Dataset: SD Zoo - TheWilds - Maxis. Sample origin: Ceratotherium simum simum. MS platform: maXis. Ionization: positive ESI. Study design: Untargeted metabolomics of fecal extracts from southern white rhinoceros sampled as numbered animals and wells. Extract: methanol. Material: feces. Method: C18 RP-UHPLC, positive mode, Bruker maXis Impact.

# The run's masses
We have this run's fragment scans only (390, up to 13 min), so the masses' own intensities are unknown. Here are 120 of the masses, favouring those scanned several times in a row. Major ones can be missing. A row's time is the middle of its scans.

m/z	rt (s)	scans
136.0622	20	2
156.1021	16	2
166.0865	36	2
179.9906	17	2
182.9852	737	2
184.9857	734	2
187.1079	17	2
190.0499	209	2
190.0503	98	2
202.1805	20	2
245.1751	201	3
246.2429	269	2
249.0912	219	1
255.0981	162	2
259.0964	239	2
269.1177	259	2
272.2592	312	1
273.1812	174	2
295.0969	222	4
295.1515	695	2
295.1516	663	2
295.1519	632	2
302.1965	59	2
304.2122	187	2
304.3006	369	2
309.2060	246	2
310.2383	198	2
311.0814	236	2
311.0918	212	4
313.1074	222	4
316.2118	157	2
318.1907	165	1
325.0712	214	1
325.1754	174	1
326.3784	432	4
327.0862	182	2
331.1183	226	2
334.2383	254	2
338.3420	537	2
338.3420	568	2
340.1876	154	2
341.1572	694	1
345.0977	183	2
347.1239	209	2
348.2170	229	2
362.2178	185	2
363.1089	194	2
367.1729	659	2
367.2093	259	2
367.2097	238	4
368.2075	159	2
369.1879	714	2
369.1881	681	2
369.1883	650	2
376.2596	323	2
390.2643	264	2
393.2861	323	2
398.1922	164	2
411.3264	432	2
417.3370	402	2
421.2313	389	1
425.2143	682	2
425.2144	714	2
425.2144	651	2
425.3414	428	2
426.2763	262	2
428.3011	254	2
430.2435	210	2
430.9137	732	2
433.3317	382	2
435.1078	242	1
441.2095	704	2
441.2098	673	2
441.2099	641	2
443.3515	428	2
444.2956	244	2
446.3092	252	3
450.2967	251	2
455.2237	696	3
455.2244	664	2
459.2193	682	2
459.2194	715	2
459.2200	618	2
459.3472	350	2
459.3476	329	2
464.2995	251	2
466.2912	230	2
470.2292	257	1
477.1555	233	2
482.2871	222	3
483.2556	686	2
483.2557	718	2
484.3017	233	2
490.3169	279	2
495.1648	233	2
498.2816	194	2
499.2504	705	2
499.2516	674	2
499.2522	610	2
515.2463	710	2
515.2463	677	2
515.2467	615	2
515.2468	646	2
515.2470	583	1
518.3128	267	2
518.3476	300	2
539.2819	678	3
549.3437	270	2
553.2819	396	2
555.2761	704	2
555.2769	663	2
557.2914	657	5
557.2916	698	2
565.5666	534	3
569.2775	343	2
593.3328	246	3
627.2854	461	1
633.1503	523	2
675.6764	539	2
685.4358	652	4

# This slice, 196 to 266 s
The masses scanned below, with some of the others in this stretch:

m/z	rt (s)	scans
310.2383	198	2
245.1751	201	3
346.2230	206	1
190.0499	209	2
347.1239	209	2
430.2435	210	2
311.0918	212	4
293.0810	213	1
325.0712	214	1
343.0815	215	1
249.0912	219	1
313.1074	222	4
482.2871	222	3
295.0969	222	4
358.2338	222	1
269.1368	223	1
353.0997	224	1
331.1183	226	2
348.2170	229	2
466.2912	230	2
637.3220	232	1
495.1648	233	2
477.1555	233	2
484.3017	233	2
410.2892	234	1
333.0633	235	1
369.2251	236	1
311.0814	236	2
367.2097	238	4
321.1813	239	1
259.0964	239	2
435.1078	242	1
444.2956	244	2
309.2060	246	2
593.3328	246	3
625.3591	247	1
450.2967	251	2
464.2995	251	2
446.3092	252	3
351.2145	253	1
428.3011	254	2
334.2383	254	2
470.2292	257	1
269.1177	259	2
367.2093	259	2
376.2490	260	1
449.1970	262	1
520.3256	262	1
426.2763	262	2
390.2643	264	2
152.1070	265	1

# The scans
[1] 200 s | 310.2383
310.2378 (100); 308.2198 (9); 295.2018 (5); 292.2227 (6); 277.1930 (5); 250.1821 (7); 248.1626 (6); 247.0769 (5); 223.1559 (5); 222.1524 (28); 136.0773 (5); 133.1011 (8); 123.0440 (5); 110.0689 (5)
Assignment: Ion formula probably C18H32NO3+.

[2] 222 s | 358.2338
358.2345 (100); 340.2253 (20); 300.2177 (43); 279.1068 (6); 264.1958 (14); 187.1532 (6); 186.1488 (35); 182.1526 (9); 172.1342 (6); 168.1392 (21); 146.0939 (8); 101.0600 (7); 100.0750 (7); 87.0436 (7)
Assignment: Ion formula probably C17H32N3O5+. (p = 0.59).
Structure candidates for C17H31N3O5 [M+H]+, most likely first:
- CCCC(=CCCNC(O)COCC(N)=O)CCC(=O)NCCC=O: 10%
- COCCNC(=O)CC1CC2OC(CNC3CCNCC3)C(O)C2O1: 5%
- none of these: 85%
Assigned peaks:
- 358.2345 precursor
- 340.2253 C17H30N3O4+ loss of H2O
- 300.2177 C16H30NO4+ loss of CH2N2O
- 264.1958 C16H26NO2+ loss of CH6N2O3
- 186.1488 C10H20NO2+
- 172.1342 C9H18NO2+
- 168.1392 C10H18NO+
- 101.0600 C5H9O2+
- 100.0750 C5H10NO+
- 87.0436 C4H7O2+

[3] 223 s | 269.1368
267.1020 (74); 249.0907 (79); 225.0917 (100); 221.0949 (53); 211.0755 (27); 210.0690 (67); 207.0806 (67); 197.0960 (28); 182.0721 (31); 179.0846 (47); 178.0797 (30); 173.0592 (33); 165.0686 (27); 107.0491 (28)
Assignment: Likely calcium adduct ion: CaC12H25N2S+. (p = 0.64)

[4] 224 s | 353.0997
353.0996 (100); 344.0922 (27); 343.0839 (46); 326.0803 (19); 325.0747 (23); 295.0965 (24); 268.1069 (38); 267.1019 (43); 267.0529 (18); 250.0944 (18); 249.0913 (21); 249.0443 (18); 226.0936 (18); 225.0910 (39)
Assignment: Ion formula probably C18H18NaO6+. This ion alone may not settle the call.

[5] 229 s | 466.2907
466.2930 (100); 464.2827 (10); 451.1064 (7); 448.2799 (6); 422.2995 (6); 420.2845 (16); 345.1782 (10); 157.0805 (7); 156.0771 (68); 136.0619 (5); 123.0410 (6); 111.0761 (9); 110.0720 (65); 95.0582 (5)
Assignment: Ion formula probably C24H40N3O6+. A better scan would help confirm this. (p = 0.72).
Assigned peaks:
- 466.2930 precursor
- 448.2799 C24H38N3O5+ loss of H2O
- 422.2995 C23H40N3O4+ loss of CO2
- 420.2845 C23H38N3O4+ loss of CH2O2
- 156.0771 C6H10N3O2+
- 110.0720 C5H8N3+

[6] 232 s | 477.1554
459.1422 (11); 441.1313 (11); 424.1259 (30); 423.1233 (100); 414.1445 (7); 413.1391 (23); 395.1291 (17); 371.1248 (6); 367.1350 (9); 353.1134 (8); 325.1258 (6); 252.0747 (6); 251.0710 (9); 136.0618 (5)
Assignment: Ion C27H25O8+, likely [M+H]+ of C27H24O8; structure open. (p = 0.87).
Assigned peaks:
- 459.1422 C27H23O7+ loss of H2O
- 441.1313 C27H21O6+ loss of 2 H2O
- 423.1233 C27H19O5+ loss of 3 H2O
- 413.1391 C26H21O5+ loss of CH2O2 + H2O
- 395.1291 C26H19O4+
- 367.1350 C25H19O3+
- 251.0710 C16H11O3+

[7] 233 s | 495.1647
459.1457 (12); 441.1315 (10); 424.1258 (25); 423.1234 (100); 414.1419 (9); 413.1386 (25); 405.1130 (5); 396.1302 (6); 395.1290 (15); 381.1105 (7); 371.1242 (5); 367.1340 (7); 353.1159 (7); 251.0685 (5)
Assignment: Ion formula probably C27H27O9+. (p = 0.52).
Assigned peaks:
- 459.1457 C27H23O7+ loss of 2 H2O
- 441.1315 C27H21O6+ loss of 3 H2O
- 423.1234 C27H19O5+
- 413.1386 C26H21O5+
- 405.1130 C27H17O4+
- 395.1290 C26H19O4+
- 381.1105 C25H17O4+
- 367.1340 C25H19O3+
- 353.1159 C24H17O3+

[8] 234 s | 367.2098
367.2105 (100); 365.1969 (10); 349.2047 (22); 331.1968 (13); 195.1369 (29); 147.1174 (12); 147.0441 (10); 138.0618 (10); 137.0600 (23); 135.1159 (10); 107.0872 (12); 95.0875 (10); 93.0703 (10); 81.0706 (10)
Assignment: Ion formula probably C20H31O6+. The call may need more than this one scan.

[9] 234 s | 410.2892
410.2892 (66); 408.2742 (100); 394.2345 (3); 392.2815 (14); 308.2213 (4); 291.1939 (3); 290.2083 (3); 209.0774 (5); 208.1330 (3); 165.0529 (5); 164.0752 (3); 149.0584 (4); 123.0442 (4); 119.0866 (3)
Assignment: Ion formula probably C23H40NO5+.

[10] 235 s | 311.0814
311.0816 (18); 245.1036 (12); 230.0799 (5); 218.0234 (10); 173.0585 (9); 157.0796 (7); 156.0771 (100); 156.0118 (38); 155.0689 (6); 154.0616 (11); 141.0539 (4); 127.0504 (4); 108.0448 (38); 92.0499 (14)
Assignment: [M+H]+ of C12H14N4O4S, probably Sulfadimethoxine, COc1cc(NS(=O)(=O)c2ccc(N)cc2)nc(OC)n1. (p = 0.79). Likely class: Benzene and substituted derivatives.
Structure candidates for C12H14N4O4S [M+H]+, most likely first:
- Sulfadimethoxine, COc1cc(NS(=O)(=O)c2ccc(N)cc2)nc(OC)n1: 79%
- sulphamoprine, COc1cc(OC)nc(NS(=O)(=O)c2ccc(N)cc2)n1: 9%
- Sulfadoxine, COc1ncnc(NS(=O)(=O)c2ccc(N)cc2)c1OC: 5%
- none of these: 7%
Assigned peaks:
- 311.0816 precursor
- 245.1036 C12H13N4O2+ loss of H2O2S
- 218.0234 C6H8N3O4S+ (*S(=O)(=O)Nc1cc(OC)nc(OC)n1)
- 156.0771 C6H10N3O2+ (*Nc1cc(OC)nc(OC)n1)
- 156.0118 C6H6NO2S+ (*S(=O)(=O)c1ccc(N)cc1)
- 154.0616 C6H8N3O2+ (*Nc1cc(OC)nc(OC)n1)
- 108.0448 C6H6NO+
- 92.0499 C6H6N+ (*c1ccc(N)cc1)

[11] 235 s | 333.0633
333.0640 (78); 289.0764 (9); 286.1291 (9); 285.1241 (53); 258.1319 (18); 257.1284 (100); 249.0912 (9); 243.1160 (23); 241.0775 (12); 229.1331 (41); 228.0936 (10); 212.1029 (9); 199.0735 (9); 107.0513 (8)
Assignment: Appears at about the same time as scan 10, and together they fit one molecule, C12H14N4O4S, as [M+H]+ there and [M+Na]+ here. That would make the ion C12H14N4NaO4S+.

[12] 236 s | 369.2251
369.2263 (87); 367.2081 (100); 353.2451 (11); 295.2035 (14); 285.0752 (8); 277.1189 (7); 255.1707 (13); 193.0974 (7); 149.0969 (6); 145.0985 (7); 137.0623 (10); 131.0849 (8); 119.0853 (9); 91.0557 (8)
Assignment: By mass alone: 149.0969 C10H13O+, 119.0853 C9H11+.

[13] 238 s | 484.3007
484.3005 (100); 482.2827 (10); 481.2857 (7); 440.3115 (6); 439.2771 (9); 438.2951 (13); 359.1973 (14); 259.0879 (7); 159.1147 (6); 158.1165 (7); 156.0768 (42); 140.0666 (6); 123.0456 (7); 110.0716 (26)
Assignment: Neutral losses: CO2 to 440.3115, CH2O2 to 438.2951.

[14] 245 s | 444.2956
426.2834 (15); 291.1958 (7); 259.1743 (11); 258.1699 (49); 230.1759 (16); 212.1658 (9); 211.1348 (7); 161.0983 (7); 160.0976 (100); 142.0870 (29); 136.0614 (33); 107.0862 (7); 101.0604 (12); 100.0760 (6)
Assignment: Tentative formulas, best first: C23H42NO7+, score 0.89; C21H43NNaO7+, score 0.10. Top candidate: [M+H]+ of C23H41NO7. If C23H42NO7+: fragments: 426.2834 C23H40NO6+, 258.1699 C13H24NO4+, 230.1759 C12H24NO3+, 212.1658 C12H22NO2+, 211.1348 C12H19O3+, 160.0976 C7H14NO3+, 142.0870 C7H12NO2+, 136.0614 C4H10NO4+, 107.0862 C8H11+, 101.0604 C5H9O2+, 100.0760 C5H10NO+.

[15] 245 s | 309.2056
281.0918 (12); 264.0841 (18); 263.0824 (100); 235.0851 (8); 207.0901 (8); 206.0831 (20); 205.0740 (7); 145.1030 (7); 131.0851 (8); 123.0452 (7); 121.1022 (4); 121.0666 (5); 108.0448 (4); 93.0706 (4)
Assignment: Ion formula probably C18H29O4+. The call may need more than this one scan. Much of the strong signal is not assigned to this ion.

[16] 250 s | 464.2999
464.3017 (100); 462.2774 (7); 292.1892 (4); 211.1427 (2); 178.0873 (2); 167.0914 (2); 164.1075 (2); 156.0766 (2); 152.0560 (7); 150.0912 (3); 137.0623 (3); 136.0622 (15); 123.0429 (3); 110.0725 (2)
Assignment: By mass alone: 156.0766 C6H10N3O2+.

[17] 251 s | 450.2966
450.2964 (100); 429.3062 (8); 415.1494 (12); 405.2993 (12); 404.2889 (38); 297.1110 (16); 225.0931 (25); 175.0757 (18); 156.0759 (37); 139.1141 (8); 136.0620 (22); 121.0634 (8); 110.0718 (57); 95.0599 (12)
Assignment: Ion formula probably C24H40N3O5+. A better scan would help confirm this. (p = 0.79).
Assigned peaks:
- 450.2964 precursor
- 405.2993 C23H39N3O3+•
- 404.2889 C23H38N3O3+ loss of CH2O2
- 175.0757 C11H11O2+
- 121.0634 C6H7N3+•
- 110.0718 C5H8N3+
- 95.0599 C5H7N2+

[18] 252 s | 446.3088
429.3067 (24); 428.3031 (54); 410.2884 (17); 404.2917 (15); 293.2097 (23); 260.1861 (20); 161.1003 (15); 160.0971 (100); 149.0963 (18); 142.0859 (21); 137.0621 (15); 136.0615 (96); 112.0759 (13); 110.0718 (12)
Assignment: Ion formula probably C23H44NO7+. A better scan would help confirm this. (p = 0.50).
Assigned peaks:
- 428.3031 C23H42NO6+ loss of H2O
- 410.2884 C23H40NO5+ loss of 2 H2O
- 260.1861 C13H26NO4+
- 160.0971 C7H14NO3+
- 149.0963 C10H13O+
- 142.0859 C7H12NO2+
- 136.0615 C4H10NO4+
- 112.0759 C6H10NO+

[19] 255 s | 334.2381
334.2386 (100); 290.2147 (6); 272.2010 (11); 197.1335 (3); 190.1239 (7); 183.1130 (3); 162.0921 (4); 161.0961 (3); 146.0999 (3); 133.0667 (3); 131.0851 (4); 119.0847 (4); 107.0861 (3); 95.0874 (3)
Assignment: Ion formula probably C20H32NO3+. A better scan would help confirm this.

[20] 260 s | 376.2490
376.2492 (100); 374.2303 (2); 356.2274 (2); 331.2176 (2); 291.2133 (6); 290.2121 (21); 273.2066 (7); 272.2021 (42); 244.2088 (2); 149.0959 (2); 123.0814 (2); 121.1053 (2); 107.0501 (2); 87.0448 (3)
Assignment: Ion formula probably C22H34NO4+. (p = 0.60).
Assigned peaks:
- 376.2492 precursor
- 290.2121 C18H28NO2+ loss of C4H6O2
- 272.2021 C18H26NO+
- 149.0959 C10H13O+
- 123.0814 C8H11O+
- 107.0501 C7H7O+
- 87.0448 C4H7O2+

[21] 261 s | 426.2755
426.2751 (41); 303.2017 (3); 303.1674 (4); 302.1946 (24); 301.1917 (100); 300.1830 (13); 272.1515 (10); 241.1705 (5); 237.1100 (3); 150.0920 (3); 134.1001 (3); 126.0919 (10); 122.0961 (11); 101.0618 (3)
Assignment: Ion formula probably C25H36N3O3+. (p = 0.69).
Assigned peaks:
- 426.2751 precursor
- 301.1917 C18H25N2O2+
- 300.1830 C18H24N2O2+•
- 272.1515 C16H20N2O2+•
- 241.1705 C16H21N2+
- 126.0919 C7H12NO+
- 122.0961 C8H12N+

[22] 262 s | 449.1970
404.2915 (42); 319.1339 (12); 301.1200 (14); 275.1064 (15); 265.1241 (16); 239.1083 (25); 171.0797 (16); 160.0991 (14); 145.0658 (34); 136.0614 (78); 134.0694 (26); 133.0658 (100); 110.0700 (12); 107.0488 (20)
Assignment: Unknown.

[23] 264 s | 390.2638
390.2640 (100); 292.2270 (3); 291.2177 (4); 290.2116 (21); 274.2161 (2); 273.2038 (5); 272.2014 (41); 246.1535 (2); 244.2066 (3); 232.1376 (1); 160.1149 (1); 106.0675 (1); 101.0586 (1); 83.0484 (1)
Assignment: Ion C23H36NO4+, likely [M+H]+ of C23H35NO4; structure open. (p = 0.79).
Assigned peaks:
- 390.2640 precursor
- 292.2270 C18H30NO2+ loss of C5H6O2
- 290.2116 C18H28NO2+
- 274.2161 C18H28NO+
- 272.2014 C18H26NO+
- 244.2066 C17H26N+

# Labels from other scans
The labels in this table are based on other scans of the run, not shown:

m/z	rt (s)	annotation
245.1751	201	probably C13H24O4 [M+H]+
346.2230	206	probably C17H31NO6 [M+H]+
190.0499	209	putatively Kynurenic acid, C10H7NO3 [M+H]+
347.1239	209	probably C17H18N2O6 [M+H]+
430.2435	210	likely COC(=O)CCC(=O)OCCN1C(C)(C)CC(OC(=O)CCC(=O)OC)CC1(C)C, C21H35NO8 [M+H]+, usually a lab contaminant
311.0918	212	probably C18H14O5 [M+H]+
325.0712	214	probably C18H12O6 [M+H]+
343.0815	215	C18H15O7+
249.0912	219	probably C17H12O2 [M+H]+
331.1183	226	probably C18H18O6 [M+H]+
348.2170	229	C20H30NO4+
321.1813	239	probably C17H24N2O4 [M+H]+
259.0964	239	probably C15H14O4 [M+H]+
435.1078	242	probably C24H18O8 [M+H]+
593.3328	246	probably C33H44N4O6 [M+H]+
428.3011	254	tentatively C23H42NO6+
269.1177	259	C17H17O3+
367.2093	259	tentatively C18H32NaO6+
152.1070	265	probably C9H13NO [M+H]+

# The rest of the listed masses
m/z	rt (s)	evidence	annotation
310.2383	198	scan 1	tentatively C18H32NO3+
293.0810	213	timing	probably [M+H-H2O]+ of the molecule that gives 311.0918 (C18H14O5)
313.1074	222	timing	probably [M+H-H2O]+ of the molecule that gives 331.1183 (C18H18O6)
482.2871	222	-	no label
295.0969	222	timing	probably [M+H-2H2O]+ of the molecule that gives 331.1183 (C18H18O6)
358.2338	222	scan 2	tentatively C17H32N3O5+
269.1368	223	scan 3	probably a calcium adduct ion
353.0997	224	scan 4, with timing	probably [M+Na]+ of the molecule that gives 331.1183 (C18H18O6)
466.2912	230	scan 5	tentatively C24H40N3O6+
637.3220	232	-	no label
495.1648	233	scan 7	tentatively C27H27O9+
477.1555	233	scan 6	probably C27H24O8 [M+H]+
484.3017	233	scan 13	no label
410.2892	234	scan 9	tentatively C23H40NO5+
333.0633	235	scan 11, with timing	probably [M+Na]+ of the molecule that gives 311.0814 (likely Sulfadimethoxine), often an added standard
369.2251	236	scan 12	no label
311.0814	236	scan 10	likely Sulfadimethoxine, C12H14N4O4S [M+H]+, often an added standard
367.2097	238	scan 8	tentatively C20H31O6+
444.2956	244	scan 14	no label
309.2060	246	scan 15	tentatively C18H29O4+ (the spectrum may be mixed)
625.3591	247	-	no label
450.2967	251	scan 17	tentatively C24H40N3O5+
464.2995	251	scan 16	no label
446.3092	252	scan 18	tentatively C23H44NO7+
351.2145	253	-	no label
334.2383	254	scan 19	tentatively C20H32NO3+
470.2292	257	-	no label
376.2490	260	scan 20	tentatively C22H34NO4+
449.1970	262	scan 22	no label
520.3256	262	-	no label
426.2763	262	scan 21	tentatively C25H36N3O3+
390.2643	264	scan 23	probably C23H35NO4 [M+H]+

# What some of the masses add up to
- At 212 s, 2 masses probably come from one molecule, C18H14O5: 311.0918 [M+H]+ and 293.0810 [M+H-H2O]+.
- At 226 s, 4 masses probably come from one molecule, C18H18O6: 331.1183 [M+H]+, 353.0997 [M+Na]+, 313.1074 [M+H-H2O]+ and 295.0969 [M+H-2H2O]+.
- At 236 s, 2 masses probably come from one molecule, likely Sulfadimethoxine (C12H14N4O4S), often an added standard: 311.0814 [M+H]+ and 333.0633 [M+Na]+.